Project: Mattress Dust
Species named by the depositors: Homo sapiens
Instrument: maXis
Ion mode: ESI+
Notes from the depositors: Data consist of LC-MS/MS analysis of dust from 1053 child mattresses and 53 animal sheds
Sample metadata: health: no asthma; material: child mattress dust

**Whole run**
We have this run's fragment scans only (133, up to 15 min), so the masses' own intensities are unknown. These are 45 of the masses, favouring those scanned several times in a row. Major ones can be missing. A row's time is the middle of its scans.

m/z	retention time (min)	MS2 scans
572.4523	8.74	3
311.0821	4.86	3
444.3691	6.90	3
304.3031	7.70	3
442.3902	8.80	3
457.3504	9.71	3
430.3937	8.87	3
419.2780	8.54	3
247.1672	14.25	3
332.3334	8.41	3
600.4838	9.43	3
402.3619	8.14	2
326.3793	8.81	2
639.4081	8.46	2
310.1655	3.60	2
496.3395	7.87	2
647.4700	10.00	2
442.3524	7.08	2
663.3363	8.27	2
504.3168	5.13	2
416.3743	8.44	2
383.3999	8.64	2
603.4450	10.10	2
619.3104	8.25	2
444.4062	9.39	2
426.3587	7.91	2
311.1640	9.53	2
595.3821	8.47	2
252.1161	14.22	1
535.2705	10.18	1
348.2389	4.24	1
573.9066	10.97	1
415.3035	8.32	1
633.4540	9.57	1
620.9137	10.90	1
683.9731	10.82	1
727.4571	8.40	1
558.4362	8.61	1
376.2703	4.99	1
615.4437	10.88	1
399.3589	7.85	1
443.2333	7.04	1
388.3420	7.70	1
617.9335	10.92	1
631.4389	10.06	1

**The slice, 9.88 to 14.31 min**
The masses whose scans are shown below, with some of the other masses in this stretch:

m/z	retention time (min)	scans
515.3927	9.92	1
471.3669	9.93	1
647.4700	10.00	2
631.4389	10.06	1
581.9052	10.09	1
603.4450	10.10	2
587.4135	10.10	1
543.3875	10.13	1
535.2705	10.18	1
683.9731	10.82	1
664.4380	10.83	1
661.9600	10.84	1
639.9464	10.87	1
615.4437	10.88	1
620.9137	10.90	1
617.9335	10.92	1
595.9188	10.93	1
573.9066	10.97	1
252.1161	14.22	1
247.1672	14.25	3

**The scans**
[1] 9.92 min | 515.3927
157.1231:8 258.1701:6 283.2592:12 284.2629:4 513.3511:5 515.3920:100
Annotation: Ion formula C27H56NaO7+; adduct and structure open. This ion alone may not settle the call.

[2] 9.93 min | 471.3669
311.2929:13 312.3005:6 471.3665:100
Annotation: Ion C25H52NaO6+, likely [M+Na]+ of C25H52O6; structure open. This ion alone may not settle the call.
Peak assignments:
  311.2929 C20H39O2+
  471.3665 C25H52NaO6+ precursor

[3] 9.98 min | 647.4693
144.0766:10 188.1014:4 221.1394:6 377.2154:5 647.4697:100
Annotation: Ion C33H68NaO10+, likely [M+Na]+ of C33H68O10; structure open. This scan alone may not settle the call.
Peak assignments:
  221.1394 C10H21O5+
  377.2154 C16H34NaO8+
  647.4697 C33H68NaO10+ precursor
Ranked candidates for C33H68O10 [M+Na]+:
  17% CCCCCCCCCCCCCCCOCCOCCOCCOCCOCCOCCOCCOCCOCCO
  7% CCCCCCCCCCCCOCC(C)OCC(C)OCC(C)OCCOCCOCCOCCOCCOCCO
  6% CCCCCCCCCCCCCOCCOCCOCCOCCOCCOCCOCCOCCOCCOCC
  70% other

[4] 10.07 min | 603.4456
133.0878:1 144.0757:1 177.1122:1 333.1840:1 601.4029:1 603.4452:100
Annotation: Ion formula probably C31H64NaO9+. This scan alone may not settle the call.

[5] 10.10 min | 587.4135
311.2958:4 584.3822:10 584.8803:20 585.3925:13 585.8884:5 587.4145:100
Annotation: Ion formula C30H60NaO9+; adduct and structure open. This ion alone may not settle the call.

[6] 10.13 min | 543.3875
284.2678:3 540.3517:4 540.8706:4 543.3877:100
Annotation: Ion formula C28H56NaO8+; adduct and structure open. This ion alone may not settle the call.

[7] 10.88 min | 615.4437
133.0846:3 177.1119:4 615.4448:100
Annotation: [M+Na]+ of C32H64O9; a weak lead is CCCCCCCCCCCCCCCCCC(=O)OCCOCCOCCOCCOCCOCCOCCO or something close to it. This ion alone may not settle the call.

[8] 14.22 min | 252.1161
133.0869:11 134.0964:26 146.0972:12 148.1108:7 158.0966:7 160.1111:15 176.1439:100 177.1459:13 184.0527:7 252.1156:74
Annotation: Candidate ion formulas, none certain: C12H18N3OS+, score 0.38; C14H19ClNO+, score 0.08. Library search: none.

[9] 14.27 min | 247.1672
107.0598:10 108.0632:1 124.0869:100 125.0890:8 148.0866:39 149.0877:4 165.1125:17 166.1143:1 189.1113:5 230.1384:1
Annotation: Ion formula probably C12H19N6+.
Peak assignments:
  107.0598 C6H7N2+
  124.0869 C6H10N3+
  148.0866 C8H10N3+ loss of C4H9N3
  165.1125 C8H13N4+ loss of C4H6N2
  189.1113 C10H13N4+ loss of C2H6N2

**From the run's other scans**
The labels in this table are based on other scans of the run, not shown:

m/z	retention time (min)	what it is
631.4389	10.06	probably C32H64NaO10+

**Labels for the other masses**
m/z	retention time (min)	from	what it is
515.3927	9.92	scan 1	probably C27H56NaO7+
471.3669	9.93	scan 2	probably C25H52O6 [M+Na]+
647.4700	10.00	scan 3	probably C33H68O10 [M+Na]+
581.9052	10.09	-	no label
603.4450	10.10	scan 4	tentatively C31H64NaO9+
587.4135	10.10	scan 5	probably C30H60NaO9+
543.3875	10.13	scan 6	probably C28H56NaO8+
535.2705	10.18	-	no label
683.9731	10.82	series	probably an ethoxylated polymer, in a series 44.026 Da apart in neutral mass
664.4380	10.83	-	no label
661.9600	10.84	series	probably an ethoxylated polymer, in a series 44.026 Da apart in neutral mass
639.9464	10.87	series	probably an ethoxylated polymer, in a series 44.026 Da apart in neutral mass
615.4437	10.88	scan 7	tentatively CCCCCCCCCCCCCCCCCC(=O)OCCOCCOCCOCCOCCOCCOCCO or an isomer, C32H64O9 [M+Na]+, usually a lab contaminant
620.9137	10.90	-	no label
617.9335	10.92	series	probably an ethoxylated polymer, in a series 44.026 Da apart in neutral mass
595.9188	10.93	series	probably an ethoxylated polymer, in a series 44.026 Da apart in neutral mass
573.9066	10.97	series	probably an ethoxylated polymer, in a series 44.026 Da apart in neutral mass
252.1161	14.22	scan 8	no label
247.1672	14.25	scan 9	tentatively C12H19N6+